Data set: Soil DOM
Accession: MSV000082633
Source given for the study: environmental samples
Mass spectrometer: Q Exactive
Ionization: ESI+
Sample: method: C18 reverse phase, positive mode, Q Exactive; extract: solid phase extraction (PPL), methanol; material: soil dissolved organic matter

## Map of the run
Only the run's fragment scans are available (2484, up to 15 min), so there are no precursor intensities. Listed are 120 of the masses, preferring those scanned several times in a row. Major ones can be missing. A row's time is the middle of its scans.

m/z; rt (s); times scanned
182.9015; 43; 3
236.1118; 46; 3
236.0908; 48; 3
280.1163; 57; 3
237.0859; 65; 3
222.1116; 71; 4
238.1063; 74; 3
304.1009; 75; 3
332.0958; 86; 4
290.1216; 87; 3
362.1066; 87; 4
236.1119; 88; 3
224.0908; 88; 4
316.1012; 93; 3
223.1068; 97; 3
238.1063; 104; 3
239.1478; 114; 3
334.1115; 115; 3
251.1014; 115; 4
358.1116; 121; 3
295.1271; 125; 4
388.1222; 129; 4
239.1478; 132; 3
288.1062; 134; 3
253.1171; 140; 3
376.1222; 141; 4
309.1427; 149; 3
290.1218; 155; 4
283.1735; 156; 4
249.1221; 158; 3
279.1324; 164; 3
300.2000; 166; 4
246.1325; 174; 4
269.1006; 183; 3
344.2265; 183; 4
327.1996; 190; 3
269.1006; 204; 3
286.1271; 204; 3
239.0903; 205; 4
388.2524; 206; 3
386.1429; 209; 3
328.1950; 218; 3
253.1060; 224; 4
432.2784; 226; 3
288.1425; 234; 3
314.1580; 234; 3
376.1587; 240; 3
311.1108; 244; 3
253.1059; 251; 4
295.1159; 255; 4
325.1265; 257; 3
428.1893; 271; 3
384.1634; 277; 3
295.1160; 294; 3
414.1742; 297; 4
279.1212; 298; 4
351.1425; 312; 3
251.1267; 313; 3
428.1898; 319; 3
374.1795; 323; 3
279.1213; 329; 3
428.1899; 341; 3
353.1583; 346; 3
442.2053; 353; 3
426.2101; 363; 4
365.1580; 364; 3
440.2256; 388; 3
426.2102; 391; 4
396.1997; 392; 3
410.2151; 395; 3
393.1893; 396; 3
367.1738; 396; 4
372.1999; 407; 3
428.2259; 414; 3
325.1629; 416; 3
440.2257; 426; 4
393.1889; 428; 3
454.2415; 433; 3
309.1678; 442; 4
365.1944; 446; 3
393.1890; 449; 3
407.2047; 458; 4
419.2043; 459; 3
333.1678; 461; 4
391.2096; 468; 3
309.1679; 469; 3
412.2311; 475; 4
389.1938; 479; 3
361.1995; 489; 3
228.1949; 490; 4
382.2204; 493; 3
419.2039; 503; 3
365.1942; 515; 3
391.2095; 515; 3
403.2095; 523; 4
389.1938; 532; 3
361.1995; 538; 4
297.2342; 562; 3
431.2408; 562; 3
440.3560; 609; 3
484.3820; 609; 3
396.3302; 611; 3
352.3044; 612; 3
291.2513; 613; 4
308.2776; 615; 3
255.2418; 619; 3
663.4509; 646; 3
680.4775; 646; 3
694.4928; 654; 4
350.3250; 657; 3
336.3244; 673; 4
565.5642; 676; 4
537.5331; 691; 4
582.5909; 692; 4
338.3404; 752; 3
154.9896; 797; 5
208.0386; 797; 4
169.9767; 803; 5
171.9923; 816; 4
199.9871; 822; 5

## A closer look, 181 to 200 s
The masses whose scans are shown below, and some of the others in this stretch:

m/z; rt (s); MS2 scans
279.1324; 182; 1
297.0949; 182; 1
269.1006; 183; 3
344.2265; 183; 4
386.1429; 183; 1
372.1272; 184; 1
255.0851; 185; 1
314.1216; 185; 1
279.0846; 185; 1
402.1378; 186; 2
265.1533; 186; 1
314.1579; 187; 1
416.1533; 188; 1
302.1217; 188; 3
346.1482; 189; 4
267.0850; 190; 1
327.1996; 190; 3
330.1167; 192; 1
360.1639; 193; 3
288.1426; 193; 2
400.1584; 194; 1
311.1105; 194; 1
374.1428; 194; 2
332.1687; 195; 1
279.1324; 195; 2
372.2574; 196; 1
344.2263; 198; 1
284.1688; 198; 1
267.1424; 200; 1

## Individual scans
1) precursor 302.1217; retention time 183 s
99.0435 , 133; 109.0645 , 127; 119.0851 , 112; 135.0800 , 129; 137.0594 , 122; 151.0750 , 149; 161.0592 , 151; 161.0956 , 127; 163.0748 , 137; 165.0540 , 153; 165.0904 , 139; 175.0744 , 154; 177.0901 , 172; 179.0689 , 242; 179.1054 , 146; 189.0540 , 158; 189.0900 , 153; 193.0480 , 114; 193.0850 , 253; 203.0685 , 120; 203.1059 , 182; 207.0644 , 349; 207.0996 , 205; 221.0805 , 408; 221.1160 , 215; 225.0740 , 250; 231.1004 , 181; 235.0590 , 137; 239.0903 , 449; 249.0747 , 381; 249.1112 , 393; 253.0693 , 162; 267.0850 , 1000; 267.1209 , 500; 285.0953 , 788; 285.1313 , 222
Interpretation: Tentative composition C13H20NO7+. Confidence 0.67.
Peaks:
  m/z 285.0953 C13H17O7+ (loss of NH3)
  m/z 267.0850 C13H15O6+ (loss of H2O + NH3)
  m/z 253.0693 C12H13O6+
  m/z 249.0747 C13H13O5+ (loss of 2 H2O + NH3)
  m/z 239.0903 C12H15O5+ (loss of CH5NO2)
  m/z 235.0590 C12H11O5+
  m/z 225.0740 C11H13O5+ (loss of C2H7NO2)
  m/z 221.0805 C12H13O4+
  m/z 207.0644 C11H11O4+
  m/z 203.0685 C12H11O3+
  m/z 193.0850 C11H13O3+
  m/z 193.0480 C10H9O4+
  m/z 189.0900 C12H13O2+
  m/z 189.0540 C11H9O3+
  m/z 179.1054 C11H15O2+
  m/z 179.0689 C10H11O3+
  m/z 177.0901 C11H13O2+
  m/z 175.0744 C11H11O2+
  m/z 165.0904 C10H13O2+
  m/z 165.0540 C9H9O3+
  m/z 163.0748 C10H11O2+
  m/z 161.0956 C11H13O+
  m/z 161.0592 C10H9O2+
  m/z 151.0750 C9H11O2+
  m/z 137.0594 C8H9O2+
  m/z 135.0800 C9H11O+
  m/z 119.0851 C9H11+
  m/z 109.0645 C7H9O+
  m/z 99.0435 C5H7O2+

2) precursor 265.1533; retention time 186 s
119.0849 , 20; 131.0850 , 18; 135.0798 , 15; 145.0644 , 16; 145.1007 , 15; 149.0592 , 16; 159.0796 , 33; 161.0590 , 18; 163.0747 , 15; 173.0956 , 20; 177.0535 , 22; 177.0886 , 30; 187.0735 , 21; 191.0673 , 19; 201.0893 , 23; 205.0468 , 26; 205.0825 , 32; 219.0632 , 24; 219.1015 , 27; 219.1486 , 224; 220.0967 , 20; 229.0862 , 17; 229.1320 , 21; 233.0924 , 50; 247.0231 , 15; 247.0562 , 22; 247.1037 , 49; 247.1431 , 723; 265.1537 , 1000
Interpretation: Ion formula C14H21N2O3+; adduct and structure open. Confidence 1.00.
Peaks:
  m/z 265.1537 C14H21N2O3+ (precursor)
  m/z 247.1431 C14H19N2O2+ (loss of H2O)
  m/z 219.1486 C13H19N2O+ (loss of CH2O2)
  m/z 159.0796 C11H11O+

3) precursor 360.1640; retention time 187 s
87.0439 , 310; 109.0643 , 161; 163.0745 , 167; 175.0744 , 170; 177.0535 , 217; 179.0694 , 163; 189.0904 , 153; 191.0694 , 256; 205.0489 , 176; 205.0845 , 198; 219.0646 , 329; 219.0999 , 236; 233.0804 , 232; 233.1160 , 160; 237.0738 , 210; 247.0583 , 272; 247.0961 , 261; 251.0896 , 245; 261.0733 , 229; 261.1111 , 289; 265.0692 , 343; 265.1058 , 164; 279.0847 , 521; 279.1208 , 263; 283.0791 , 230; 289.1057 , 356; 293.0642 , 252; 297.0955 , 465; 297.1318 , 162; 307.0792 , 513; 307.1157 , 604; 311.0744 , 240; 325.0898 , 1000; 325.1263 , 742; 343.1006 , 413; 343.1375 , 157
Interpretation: Ion C16H26NO8+, likely [M+NH4]+ of C16H22O8; structure open. Confidence 0.94.
Peaks:
  m/z 343.1375 C16H23O8+ (loss of NH3)
  m/z 325.1263 C16H21O7+ (loss of H2O + NH3)
  m/z 307.1157 C16H19O6+ (loss of 2 H2O + NH3)
  m/z 297.1318 C15H21O6+ (loss of CH5NO2)
  m/z 297.0955 C14H17O7+
  m/z 289.1057 C16H17O5+
  m/z 283.0791 C13H15O7+
  m/z 279.1208 C15H19O5+
  m/z 279.0847 C14H15O6+
  m/z 265.1058 C14H17O5+
  m/z 265.0692 C13H13O6+
  m/z 261.1111 C15H17O4+
  m/z 251.0896 C13H15O5+
  m/z 247.0961 C14H15O4+
  m/z 247.0583 C13H11O5+
  m/z 233.1160 C14H17O3+
  m/z 233.0804 C13H13O4+
  m/z 219.0999 C13H15O3+
  m/z 191.0694 C11H11O3+
  m/z 189.0904 C12H13O2+
  m/z 179.0694 C10H11O3+
  m/z 177.0535 C10H9O3+
  m/z 175.0744 C11H11O2+
  m/z 163.0745 C10H11O2+
  m/z 109.0643 C7H9O+
  m/z 87.0439 C4H7O2+

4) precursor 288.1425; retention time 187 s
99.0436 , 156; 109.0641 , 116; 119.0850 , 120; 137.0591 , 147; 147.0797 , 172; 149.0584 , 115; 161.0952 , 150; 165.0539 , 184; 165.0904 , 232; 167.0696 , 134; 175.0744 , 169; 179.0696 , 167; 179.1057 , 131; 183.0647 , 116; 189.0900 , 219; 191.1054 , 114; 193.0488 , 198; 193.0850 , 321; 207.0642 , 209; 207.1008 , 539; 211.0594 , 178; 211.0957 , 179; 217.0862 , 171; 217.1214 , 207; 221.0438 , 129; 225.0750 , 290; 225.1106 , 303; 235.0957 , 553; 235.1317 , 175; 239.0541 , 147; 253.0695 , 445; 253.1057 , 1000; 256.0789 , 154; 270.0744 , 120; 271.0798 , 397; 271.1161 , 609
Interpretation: Ion C13H22NO6+, likely [M+NH4]+ of C13H18O6; structure open. Confidence 0.99.
Peaks:
  m/z 271.1161 C13H19O6+ (loss of NH3)
  m/z 253.1057 C13H17O5+ (loss of H2O + NH3)
  m/z 235.0957 C13H15O4+ (loss of 2 H2O + NH3)
  m/z 225.1106 C12H17O4+ (loss of CH5NO2)
  m/z 225.0750 C11H13O5+
  m/z 211.0957 C11H15O4+ (loss of C2H7NO2)
  m/z 211.0594 C10H11O5+
  m/z 207.1008 C12H15O3+
  m/z 207.0642 C11H11O4+
  m/z 193.0850 C11H13O3+
  m/z 193.0488 C10H9O4+
  m/z 191.1054 C12H15O2+
  m/z 189.0900 C12H13O2+
  m/z 183.0647 C9H11O4+
  m/z 179.1057 C11H15O2+
  m/z 179.0696 C10H11O3+
  m/z 175.0744 C11H11O2+
  m/z 167.0696 C9H11O3+
  m/z 165.0904 C10H13O2+
  m/z 161.0952 C11H13O+
  m/z 149.0584 C9H9O2+
  m/z 147.0797 C10H11O+
  m/z 137.0591 C8H9O2+
  m/z 119.0850 C9H11+
  m/z 109.0641 C7H9O+
  m/z 99.0436 C5H7O2+

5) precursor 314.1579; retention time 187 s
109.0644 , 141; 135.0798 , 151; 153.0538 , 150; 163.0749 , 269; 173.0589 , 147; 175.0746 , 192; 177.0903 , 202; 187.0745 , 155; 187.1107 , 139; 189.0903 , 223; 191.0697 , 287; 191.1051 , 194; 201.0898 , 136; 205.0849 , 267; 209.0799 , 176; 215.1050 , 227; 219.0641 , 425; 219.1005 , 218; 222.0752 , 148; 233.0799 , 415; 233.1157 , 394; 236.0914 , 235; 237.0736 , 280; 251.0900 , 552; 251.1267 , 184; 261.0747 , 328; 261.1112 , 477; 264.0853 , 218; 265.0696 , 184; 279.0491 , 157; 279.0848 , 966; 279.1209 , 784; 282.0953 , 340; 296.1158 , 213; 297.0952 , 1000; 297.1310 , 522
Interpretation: Losses from the precursor: NH3 to 297.1310, H2O + NH3 to 279.1209. Low-mass fragments fit 153.0538 C8H9O3+, 135.0798 C9H11O+, 109.0644 C7H9O+. Formula: undetermined. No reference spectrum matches.

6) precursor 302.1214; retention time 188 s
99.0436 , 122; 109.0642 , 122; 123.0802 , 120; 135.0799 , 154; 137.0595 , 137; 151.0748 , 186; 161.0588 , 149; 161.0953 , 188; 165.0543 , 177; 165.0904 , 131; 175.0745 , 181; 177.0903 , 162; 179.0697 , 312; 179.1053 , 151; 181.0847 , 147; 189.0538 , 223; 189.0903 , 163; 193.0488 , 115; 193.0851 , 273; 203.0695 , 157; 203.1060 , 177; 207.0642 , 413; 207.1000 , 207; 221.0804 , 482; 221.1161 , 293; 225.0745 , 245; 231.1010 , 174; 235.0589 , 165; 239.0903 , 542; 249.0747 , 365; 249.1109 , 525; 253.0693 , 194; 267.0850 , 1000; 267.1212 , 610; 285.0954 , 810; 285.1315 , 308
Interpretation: Tentative composition C13H20NO7+. Confidence 0.67.
Peaks:
  m/z 285.0954 C13H17O7+ (loss of NH3)
  m/z 267.0850 C13H15O6+ (loss of H2O + NH3)
  m/z 253.0693 C12H13O6+
  m/z 249.0747 C13H13O5+ (loss of 2 H2O + NH3)
  m/z 239.0903 C12H15O5+ (loss of CH5NO2)
  m/z 235.0589 C12H11O5+
  m/z 225.0745 C11H13O5+ (loss of C2H7NO2)
  m/z 221.0804 C12H13O4+
  m/z 207.1000 C12H15O3+ (loss of CH5NO4)
  m/z 207.0642 C11H11O4+
  m/z 203.0695 C12H11O3+
  m/z 193.0851 C11H13O3+
  m/z 193.0488 C10H9O4+
  m/z 189.0903 C12H13O2+
  m/z 189.0538 C11H9O3+
  m/z 181.0847 C10H13O3+
  m/z 179.1053 C11H15O2+
  m/z 179.0697 C10H11O3+
  m/z 177.0903 C11H13O2+
  m/z 175.0745 C11H11O2+
  m/z 165.0904 C10H13O2+
  m/z 165.0543 C9H9O3+
  m/z 161.0953 C11H13O+
  m/z 161.0588 C10H9O2+
  m/z 151.0748 C9H11O2+
  m/z 137.0595 C8H9O2+
  m/z 135.0799 C9H11O+
  m/z 123.0802 C8H11O+
  m/z 109.0642 C7H9O+
  m/z 99.0436 C5H7O2+

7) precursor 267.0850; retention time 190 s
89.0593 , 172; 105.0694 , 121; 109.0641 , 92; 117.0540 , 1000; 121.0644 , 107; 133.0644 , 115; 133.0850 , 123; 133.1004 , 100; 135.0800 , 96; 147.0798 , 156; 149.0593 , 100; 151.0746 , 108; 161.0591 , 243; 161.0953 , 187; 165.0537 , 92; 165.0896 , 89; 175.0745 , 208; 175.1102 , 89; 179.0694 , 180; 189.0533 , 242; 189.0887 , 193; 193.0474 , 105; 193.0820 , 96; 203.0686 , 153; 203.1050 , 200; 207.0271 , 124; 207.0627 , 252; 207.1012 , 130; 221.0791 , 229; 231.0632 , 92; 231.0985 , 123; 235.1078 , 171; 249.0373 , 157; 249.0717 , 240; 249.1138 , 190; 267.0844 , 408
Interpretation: Ion formula C13H15O6+; adduct and structure open. Confidence 1.00.
Peaks:
  m/z 267.0844 C13H15O6+ (precursor)
  m/z 221.0791 C12H13O4+ (loss of CH2O2)
  m/z 207.0271 C10H7O5+ (loss of C3H8O)
  m/z 203.0686 C12H11O3+ (loss of CH2O2 + H2O)
  m/z 189.0533 C11H9O3+ (loss of C2H6O3)
  m/z 179.0694 C10H11O3+ (loss of C3H4O3)
  m/z 175.0745 C11H11O2+ (loss of C2H4O4)
  m/z 165.0896 C10H13O2+
  m/z 165.0537 C9H9O3+
  m/z 161.0953 C11H13O+
  m/z 161.0591 C10H9O2+
  m/z 151.0746 C9H11O2+
  m/z 149.0593 C9H9O2+
  m/z 147.0798 C10H11O+
  m/z 135.0800 C9H11O+
  m/z 133.1004 C10H13+
  m/z 133.0644 C9H9O+
  m/z 121.0644 C8H9O+
  m/z 117.0540 C5H9O3+
  m/z 109.0641 C7H9O+
  m/z 105.0694 C8H9+
  m/z 89.0593 C4H9O2+

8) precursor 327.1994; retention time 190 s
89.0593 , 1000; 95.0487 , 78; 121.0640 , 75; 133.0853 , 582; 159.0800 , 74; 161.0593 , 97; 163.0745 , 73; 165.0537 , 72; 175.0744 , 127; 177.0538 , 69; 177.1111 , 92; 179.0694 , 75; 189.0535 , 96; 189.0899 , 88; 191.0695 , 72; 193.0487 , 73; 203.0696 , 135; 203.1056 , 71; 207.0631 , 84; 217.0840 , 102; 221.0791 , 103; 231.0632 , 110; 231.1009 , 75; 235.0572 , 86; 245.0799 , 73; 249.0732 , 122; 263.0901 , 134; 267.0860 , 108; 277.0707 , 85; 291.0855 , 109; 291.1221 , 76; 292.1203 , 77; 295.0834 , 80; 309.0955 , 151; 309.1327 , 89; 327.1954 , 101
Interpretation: Tentatively heptaethylene glycol, OCCOCCOCCOCCOCCOCCOCCO (C14H30O8, [M+H]+). Confidence 0.62. Class: Organooxygen compounds.
Possible structures for C14H30O8 [M+H]+ (probability):
  heptaethylene glycol, OCCOCCOCCOCCOCCOCCOCCO, p=0.62
  other, p=0.38
Peaks:
  m/z 179.0694 C10H11O3+
  m/z 177.1111 C8H17O4+
  m/z 175.0744 C11H11O2+
  m/z 165.0537 C9H9O3+
  m/z 163.0745 C10H11O2+
  m/z 161.0593 C10H9O2+
  m/z 159.0800 C11H11O+
  m/z 133.0853 C6H13O3+
  m/z 121.0640 C8H9O+
  m/z 95.0487 C6H7O+
  m/z 89.0593 C4H9O2+

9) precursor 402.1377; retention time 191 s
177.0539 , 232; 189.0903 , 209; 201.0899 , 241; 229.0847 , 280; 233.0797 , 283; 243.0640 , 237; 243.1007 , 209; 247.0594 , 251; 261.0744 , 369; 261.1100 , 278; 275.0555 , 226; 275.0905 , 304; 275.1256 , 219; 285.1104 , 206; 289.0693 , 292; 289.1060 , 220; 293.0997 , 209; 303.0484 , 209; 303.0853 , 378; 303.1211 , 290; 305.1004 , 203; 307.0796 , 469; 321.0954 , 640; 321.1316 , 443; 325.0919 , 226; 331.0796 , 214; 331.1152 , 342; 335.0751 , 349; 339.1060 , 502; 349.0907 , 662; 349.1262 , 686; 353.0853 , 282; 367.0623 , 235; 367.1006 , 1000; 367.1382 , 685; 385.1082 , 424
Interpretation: Ion C17H24NO10+, likely [M+NH4]+ of C17H20O10; structure open. Confidence 0.90.
Peaks:
  m/z 367.1006 C17H19O9+ (loss of H2O + NH3)
  m/z 353.0853 C16H17O9+
  m/z 349.0907 C17H17O8+ (loss of 2 H2O + NH3)
  m/z 339.1060 C16H19O8+ (loss of CH5NO2)
  m/z 335.0751 C16H15O8+
  m/z 331.0796 C17H15O7+
  m/z 321.0954 C16H17O7+
  m/z 307.0796 C15H15O7+
  m/z 305.1004 C16H17O6+
  m/z 303.0853 C16H15O6+
  m/z 303.0484 C15H11O7+
  m/z 289.1060 C16H17O5+
  m/z 289.0693 C15H13O6+
  m/z 275.0905 C15H15O5+
  m/z 261.0744 C14H13O5+
  m/z 243.1007 C15H15O3+
  m/z 243.0640 C14H11O4+
  m/z 233.0797 C13H13O4+
  m/z 229.0847 C14H13O3+
  m/z 201.0899 C13H13O2+
  m/z 189.0903 C12H13O2+
  m/z 177.0539 C10H9O3+

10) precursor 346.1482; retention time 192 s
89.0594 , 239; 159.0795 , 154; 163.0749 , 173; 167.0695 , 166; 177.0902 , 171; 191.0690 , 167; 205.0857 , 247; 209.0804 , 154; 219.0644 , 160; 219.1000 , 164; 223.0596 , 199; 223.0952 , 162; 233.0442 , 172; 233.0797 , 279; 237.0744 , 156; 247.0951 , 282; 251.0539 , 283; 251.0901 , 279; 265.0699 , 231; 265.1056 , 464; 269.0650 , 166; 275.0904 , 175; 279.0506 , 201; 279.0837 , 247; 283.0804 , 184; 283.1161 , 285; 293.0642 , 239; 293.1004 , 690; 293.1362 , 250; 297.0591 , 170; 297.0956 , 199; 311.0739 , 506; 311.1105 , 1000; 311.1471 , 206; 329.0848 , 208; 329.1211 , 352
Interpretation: Reads as metal adduct ion. Confidence 0.63.

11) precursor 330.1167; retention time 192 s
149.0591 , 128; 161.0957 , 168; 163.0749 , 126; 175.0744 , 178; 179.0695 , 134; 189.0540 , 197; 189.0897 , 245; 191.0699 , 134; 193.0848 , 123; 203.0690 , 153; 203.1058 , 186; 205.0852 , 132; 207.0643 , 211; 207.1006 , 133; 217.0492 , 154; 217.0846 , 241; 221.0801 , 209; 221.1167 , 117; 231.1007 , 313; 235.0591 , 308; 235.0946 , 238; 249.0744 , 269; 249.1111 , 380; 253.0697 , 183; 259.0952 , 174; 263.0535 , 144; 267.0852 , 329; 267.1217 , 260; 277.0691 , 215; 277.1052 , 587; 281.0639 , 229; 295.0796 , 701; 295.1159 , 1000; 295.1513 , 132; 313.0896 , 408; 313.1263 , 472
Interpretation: Ion C14H20NO8+, likely [M+NH4]+ of C14H16O8; structure open. Confidence 0.93.
Peaks:
  m/z 313.0896 C14H17O8+ (loss of NH3)
  m/z 295.0796 C14H15O7+ (loss of H2O + NH3)
  m/z 281.0639 C13H13O7+
  m/z 277.0691 C14H13O6+ (loss of 2 H2O + NH3)
  m/z 267.0852 C13H15O6+ (loss of CH5NO2)
  m/z 263.0535 C13H11O6+
  m/z 253.0697 C12H13O6+ (loss of C2H7NO2)
  m/z 249.0744 C13H13O5+
  m/z 235.0946 C13H15O4+ (loss of CH5NO4)
  m/z 235.0591 C12H11O5+
  m/z 221.1167 C13H17O3+
  m/z 221.0801 C12H13O4+
  m/z 217.0846 C13H13O3+
  m/z 217.0492 C12H9O4+
  m/z 207.1006 C12H15O3+
  m/z 207.0643 C11H11O4+
  m/z 205.0852 C12H13O3+
  m/z 203.1058 C13H15O2+
  m/z 203.0690 C12H11O3+
  m/z 193.0848 C11H13O3+
  m/z 191.0699 C11H11O3+
  m/z 189.0897 C12H13O2+
  m/z 189.0540 C11H9O3+
  m/z 179.0695 C10H11O3+
  m/z 175.0744 C11H11O2+
  m/z 163.0749 C10H11O2+
  m/z 161.0957 C11H13O+
  m/z 149.0591 C9H9O2+

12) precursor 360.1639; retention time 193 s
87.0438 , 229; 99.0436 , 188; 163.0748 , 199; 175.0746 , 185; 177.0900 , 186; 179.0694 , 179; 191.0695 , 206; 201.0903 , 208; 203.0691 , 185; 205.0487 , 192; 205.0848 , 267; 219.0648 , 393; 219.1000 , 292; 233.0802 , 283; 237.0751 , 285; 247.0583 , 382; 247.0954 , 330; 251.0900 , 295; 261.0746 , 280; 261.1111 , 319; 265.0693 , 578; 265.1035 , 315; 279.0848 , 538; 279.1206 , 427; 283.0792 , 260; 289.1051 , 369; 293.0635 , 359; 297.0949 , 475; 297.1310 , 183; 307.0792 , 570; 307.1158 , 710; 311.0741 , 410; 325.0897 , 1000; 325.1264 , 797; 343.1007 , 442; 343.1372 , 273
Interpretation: Ion C16H26NO8+, likely [M+NH4]+ of C16H22O8; structure open. Confidence 0.83.
Peaks:
  m/z 343.1372 C16H23O8+ (loss of NH3)
  m/z 325.1264 C16H21O7+ (loss of H2O + NH3)
  m/z 307.1158 C16H19O6+ (loss of 2 H2O + NH3)
  m/z 297.0949 C14H17O7+
  m/z 289.1051 C16H17O5+
  m/z 283.0792 C13H15O7+
  m/z 279.1206 C15H19O5+
  m/z 279.0848 C14H15O6+
  m/z 265.0693 C13H13O6+
  m/z 261.1111 C15H17O4+
  m/z 261.0746 C14H13O5+
  m/z 251.0900 C13H15O5+
  m/z 247.0954 C14H15O4+
  m/z 247.0583 C13H11O5+
  m/z 233.0802 C13H13O4+
  m/z 219.1000 C13H15O3+
  m/z 201.0903 C13H13O2+
  m/z 191.0695 C11H11O3+
  m/z 179.0694 C10H11O3+
  m/z 177.0900 C11H13O2+
  m/z 175.0746 C11H11O2+
  m/z 163.0748 C10H11O2+
  m/z 99.0436 C5H7O2+
  m/z 87.0438 C4H7O2+

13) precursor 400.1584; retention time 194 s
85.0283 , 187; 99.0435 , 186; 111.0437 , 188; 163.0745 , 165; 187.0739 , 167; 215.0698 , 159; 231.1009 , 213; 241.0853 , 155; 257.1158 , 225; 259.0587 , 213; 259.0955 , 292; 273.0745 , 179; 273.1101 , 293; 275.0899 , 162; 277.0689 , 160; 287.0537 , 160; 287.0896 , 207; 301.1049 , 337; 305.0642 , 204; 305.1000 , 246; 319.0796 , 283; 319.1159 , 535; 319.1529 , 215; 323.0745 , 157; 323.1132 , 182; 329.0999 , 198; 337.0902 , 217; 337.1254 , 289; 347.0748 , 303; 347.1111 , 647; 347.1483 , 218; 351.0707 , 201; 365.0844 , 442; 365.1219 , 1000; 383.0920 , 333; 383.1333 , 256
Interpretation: Ion C18H26NO9+, likely [M+NH4]+ of C18H22O9; structure open. A better scan would help confirm this. Confidence 0.89.
Peaks:
  m/z 383.1333 C18H23O9+ (loss of NH3)
  m/z 365.1219 C18H21O8+ (loss of H2O + NH3)
  m/z 347.1111 C18H19O7+ (loss of 2 H2O + NH3)
  m/z 337.0902 C16H17O8+
  m/z 329.0999 C18H17O6+
  m/z 323.0745 C15H15O8+
  m/z 319.1159 C17H19O6+
  m/z 319.0796 C16H15O7+
  m/z 305.1000 C16H17O6+
  m/z 305.0642 C15H13O7+
  m/z 301.1049 C17H17O5+
  m/z 287.0896 C16H15O5+
  m/z 287.0537 C15H11O6+
  m/z 275.0899 C15H15O5+
  m/z 273.1101 C16H17O4+
  m/z 273.0745 C15H13O5+
  m/z 259.0955 C15H15O4+
  m/z 257.1158 C16H17O3+
  m/z 241.0853 C15H13O3+
  m/z 231.1009 C14H15O3+
  m/z 215.0698 C13H11O3+
  m/z 187.0739 C12H11O2+
  m/z 163.0745 C10H11O2+
  m/z 111.0437 C6H7O2+
  m/z 99.0435 C5H7O2+
  m/z 85.0283 C4H5O2+

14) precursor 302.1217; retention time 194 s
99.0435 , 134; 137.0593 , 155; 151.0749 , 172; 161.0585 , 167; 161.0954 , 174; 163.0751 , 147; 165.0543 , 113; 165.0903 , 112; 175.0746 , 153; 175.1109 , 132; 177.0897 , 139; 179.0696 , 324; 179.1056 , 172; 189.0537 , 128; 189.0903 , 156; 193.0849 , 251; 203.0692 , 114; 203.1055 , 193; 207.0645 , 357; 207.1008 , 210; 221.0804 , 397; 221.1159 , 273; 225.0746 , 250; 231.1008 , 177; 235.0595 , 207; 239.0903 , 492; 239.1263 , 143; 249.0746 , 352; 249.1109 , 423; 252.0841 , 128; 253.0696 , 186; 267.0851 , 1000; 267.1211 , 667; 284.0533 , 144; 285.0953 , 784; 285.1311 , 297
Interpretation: Tentative composition C13H20NO7+. Confidence 0.67.
Peaks:
  m/z 285.0953 C13H17O7+ (loss of NH3)
  m/z 267.0851 C13H15O6+ (loss of H2O + NH3)
  m/z 253.0696 C12H13O6+
  m/z 249.0746 C13H13O5+ (loss of 2 H2O + NH3)
  m/z 239.0903 C12H15O5+ (loss of CH5NO2)
  m/z 235.0595 C12H11O5+
  m/z 225.0746 C11H13O5+ (loss of C2H7NO2)
  m/z 221.0804 C12H13O4+
  m/z 207.1008 C12H15O3+ (loss of CH5NO4)
  m/z 207.0645 C11H11O4+
  m/z 203.0692 C12H11O3+
  m/z 193.0849 C11H13O3+
  m/z 189.0903 C12H13O2+
  m/z 189.0537 C11H9O3+
  m/z 179.1056 C11H15O2+
  m/z 179.0696 C10H11O3+
  m/z 177.0897 C11H13O2+
  m/z 175.1109 C12H15O+
  m/z 175.0746 C11H11O2+
  m/z 165.0903 C10H13O2+
  m/z 165.0543 C9H9O3+
  m/z 163.0751 C10H11O2+
  m/z 161.0954 C11H13O+
  m/z 161.0585 C10H9O2+
  m/z 151.0749 C9H11O2+
  m/z 137.0593 C8H9O2+
  m/z 99.0435 C5H7O2+

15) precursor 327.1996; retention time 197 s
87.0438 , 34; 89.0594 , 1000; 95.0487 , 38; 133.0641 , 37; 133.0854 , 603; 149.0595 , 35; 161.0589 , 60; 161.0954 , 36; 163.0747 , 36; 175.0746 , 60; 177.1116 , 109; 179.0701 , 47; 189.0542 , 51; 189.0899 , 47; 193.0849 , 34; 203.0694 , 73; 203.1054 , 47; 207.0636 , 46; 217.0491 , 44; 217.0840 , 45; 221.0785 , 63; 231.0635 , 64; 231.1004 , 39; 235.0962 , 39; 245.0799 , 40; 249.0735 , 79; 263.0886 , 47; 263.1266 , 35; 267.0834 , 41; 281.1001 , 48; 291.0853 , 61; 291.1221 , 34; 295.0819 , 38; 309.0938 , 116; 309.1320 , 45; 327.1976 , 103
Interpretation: [M+H]+ of C14H30O8; a weak lead is heptaethylene glycol, OCCOCCOCCOCCOCCOCCOCCO or something close to it. Confidence 0.67.
Possible structures for C14H30O8 [M+H]+ (probability):
  heptaethylene glycol, OCCOCCOCCOCCOCCOCCOCCO, p=0.13
  other, p=0.87
Peaks:
  m/z 327.1976 C14H31O8+ (precursor)
  m/z 179.0701 C10H11O3+
  m/z 177.1116 C8H17O4+
  m/z 175.0746 C11H11O2+
  m/z 161.0589 C10H9O2+
  m/z 133.0854 C6H13O3+
  m/z 89.0594 C4H9O2+

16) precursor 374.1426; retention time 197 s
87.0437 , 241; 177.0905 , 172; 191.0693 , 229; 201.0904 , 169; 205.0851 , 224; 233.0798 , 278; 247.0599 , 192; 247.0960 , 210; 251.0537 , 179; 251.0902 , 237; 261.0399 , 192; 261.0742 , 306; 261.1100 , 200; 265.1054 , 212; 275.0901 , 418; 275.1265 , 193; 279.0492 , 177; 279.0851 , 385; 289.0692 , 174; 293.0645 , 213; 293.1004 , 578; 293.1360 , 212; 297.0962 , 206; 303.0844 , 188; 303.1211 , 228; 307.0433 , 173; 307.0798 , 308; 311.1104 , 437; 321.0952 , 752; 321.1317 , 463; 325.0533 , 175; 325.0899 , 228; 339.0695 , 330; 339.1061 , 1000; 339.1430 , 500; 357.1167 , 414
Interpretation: Ion C16H24NO9+, likely [M+NH4]+ of C16H20O9; structure open. A better scan would help confirm this. Confidence 0.84.
Peaks:
  m/z 357.1167 C16H21O9+ (loss of NH3)
  m/z 339.1061 C16H19O8+ (loss of H2O + NH3)
  m/z 325.0899 C15H17O8+
  m/z 321.0952 C16H17O7+ (loss of 2 H2O + NH3)
  m/z 311.1104 C15H19O7+ (loss of CH5NO2)
  m/z 307.0798 C15H15O7+
  m/z 303.0844 C16H15O6+
  m/z 297.0962 C14H17O7+ (loss of C2H7NO2)
  m/z 293.1004 C15H17O6+
  m/z 293.0645 C14H13O7+
  m/z 289.0692 C15H13O6+
  m/z 279.0851 C14H15O6+
  m/z 279.0492 C13H11O7+
  m/z 275.0901 C15H15O5+
  m/z 265.1054 C14H17O5+
  m/z 261.0742 C14H13O5+
  m/z 251.0902 C13H15O5+
  m/z 247.0960 C14H15O4+
  m/z 247.0599 C13H11O5+
  m/z 233.0798 C13H13O4+
  m/z 205.0851 C12H13O3+
  m/z 201.0904 C13H13O2+
  m/z 191.0693 C11H11O3+
  m/z 177.0905 C11H13O2+
  m/z 87.0437 C4H7O2+

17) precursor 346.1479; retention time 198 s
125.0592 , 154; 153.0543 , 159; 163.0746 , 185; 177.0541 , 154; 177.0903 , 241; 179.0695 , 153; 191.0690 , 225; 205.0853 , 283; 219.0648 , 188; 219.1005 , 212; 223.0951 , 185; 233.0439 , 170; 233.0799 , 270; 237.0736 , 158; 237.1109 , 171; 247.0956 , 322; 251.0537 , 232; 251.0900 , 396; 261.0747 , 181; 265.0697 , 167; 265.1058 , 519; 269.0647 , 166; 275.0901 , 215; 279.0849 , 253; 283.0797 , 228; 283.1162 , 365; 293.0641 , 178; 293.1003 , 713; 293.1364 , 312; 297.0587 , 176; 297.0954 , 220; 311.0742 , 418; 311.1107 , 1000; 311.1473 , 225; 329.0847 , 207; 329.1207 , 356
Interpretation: Ion C15H24NO8+, likely [M+NH4]+ of C15H20O8; structure open. Confidence 0.95.
Peaks:
  m/z 329.1207 C15H21O8+ (loss of NH3)
  m/z 311.1107 C15H19O7+ (loss of H2O + NH3)
  m/z 297.0954 C14H17O7+
  m/z 293.1003 C15H17O6+ (loss of 2 H2O + NH3)
  m/z 283.1162 C14H19O6+ (loss of CH5NO2)
  m/z 283.0797 C13H15O7+
  m/z 279.0849 C14H15O6+
  m/z 275.0901 C15H15O5+
  m/z 269.0647 C12H13O7+
  m/z 265.1058 C14H17O5+
  m/z 265.0697 C13H13O6+
  m/z 261.0747 C14H13O5+
  m/z 251.0900 C13H15O5+
  m/z 251.0537 C12H11O6+
  m/z 247.0956 C14H15O4+
  m/z 237.1109 C13H17O4+
  m/z 233.0799 C13H13O4+
  m/z 233.0439 C12H9O5+
  m/z 223.0951 C12H15O4+
  m/z 219.1005 C13H15O3+
  m/z 219.0648 C12H11O4+
  m/z 205.0853 C12H13O3+
  m/z 179.0695 C10H11O3+
  m/z 177.0903 C11H13O2+
  m/z 177.0541 C10H9O3+
  m/z 163.0746 C10H11O2+
  m/z 153.0543 C8H9O3+
  m/z 125.0592 C7H9O2+

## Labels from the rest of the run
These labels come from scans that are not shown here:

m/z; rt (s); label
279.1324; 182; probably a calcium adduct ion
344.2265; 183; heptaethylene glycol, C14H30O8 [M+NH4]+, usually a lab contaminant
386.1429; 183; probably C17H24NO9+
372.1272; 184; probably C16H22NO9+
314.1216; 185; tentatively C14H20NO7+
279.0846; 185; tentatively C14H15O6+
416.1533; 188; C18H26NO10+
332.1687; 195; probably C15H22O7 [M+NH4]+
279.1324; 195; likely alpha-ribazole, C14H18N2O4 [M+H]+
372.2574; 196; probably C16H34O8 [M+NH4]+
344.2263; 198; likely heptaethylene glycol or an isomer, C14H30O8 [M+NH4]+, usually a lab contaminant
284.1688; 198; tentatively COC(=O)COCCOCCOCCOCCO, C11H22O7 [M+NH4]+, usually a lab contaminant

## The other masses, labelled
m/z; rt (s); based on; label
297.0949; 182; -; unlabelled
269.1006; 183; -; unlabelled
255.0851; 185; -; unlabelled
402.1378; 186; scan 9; probably C17H20O10 [M+NH4]+
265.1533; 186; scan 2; C14H21N2O3+
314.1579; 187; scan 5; unlabelled
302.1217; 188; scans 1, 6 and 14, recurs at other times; tentatively C13H20NO7+ (perhaps background, or a peak's tail)
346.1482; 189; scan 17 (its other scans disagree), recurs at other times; probably C15H20O8 [M+NH4]+ (perhaps background, or a peak's tail)
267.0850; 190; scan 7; C13H15O6+
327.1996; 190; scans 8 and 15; tentatively heptaethylene glycol, C14H30O8 [M+H]+, usually a lab contaminant
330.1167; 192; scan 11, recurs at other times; probably C14H16O8 [M+NH4]+ (perhaps background, or a peak's tail)
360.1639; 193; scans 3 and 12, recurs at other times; probably C16H22O8 [M+NH4]+ (perhaps background, or a peak's tail)
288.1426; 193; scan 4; probably C13H18O6 [M+NH4]+
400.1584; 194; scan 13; probably C18H22O9 [M+NH4]+
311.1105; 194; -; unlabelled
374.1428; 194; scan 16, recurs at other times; probably C16H20O9 [M+NH4]+ (perhaps background, or a peak's tail)
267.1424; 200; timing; probably [M+H]+ of the molecule that gives 284.1688 (tentatively COC(=O)COCCOCCOCCOCCO), usually a lab contaminant

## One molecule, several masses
- At 198 s, 2 masses probably come from one molecule, tentatively COC(=O)COCCOCCOCCOCCO (C11H22O7), usually a lab contaminant: 284.1688 [M+NH4]+ and 267.1424 [M+H]+.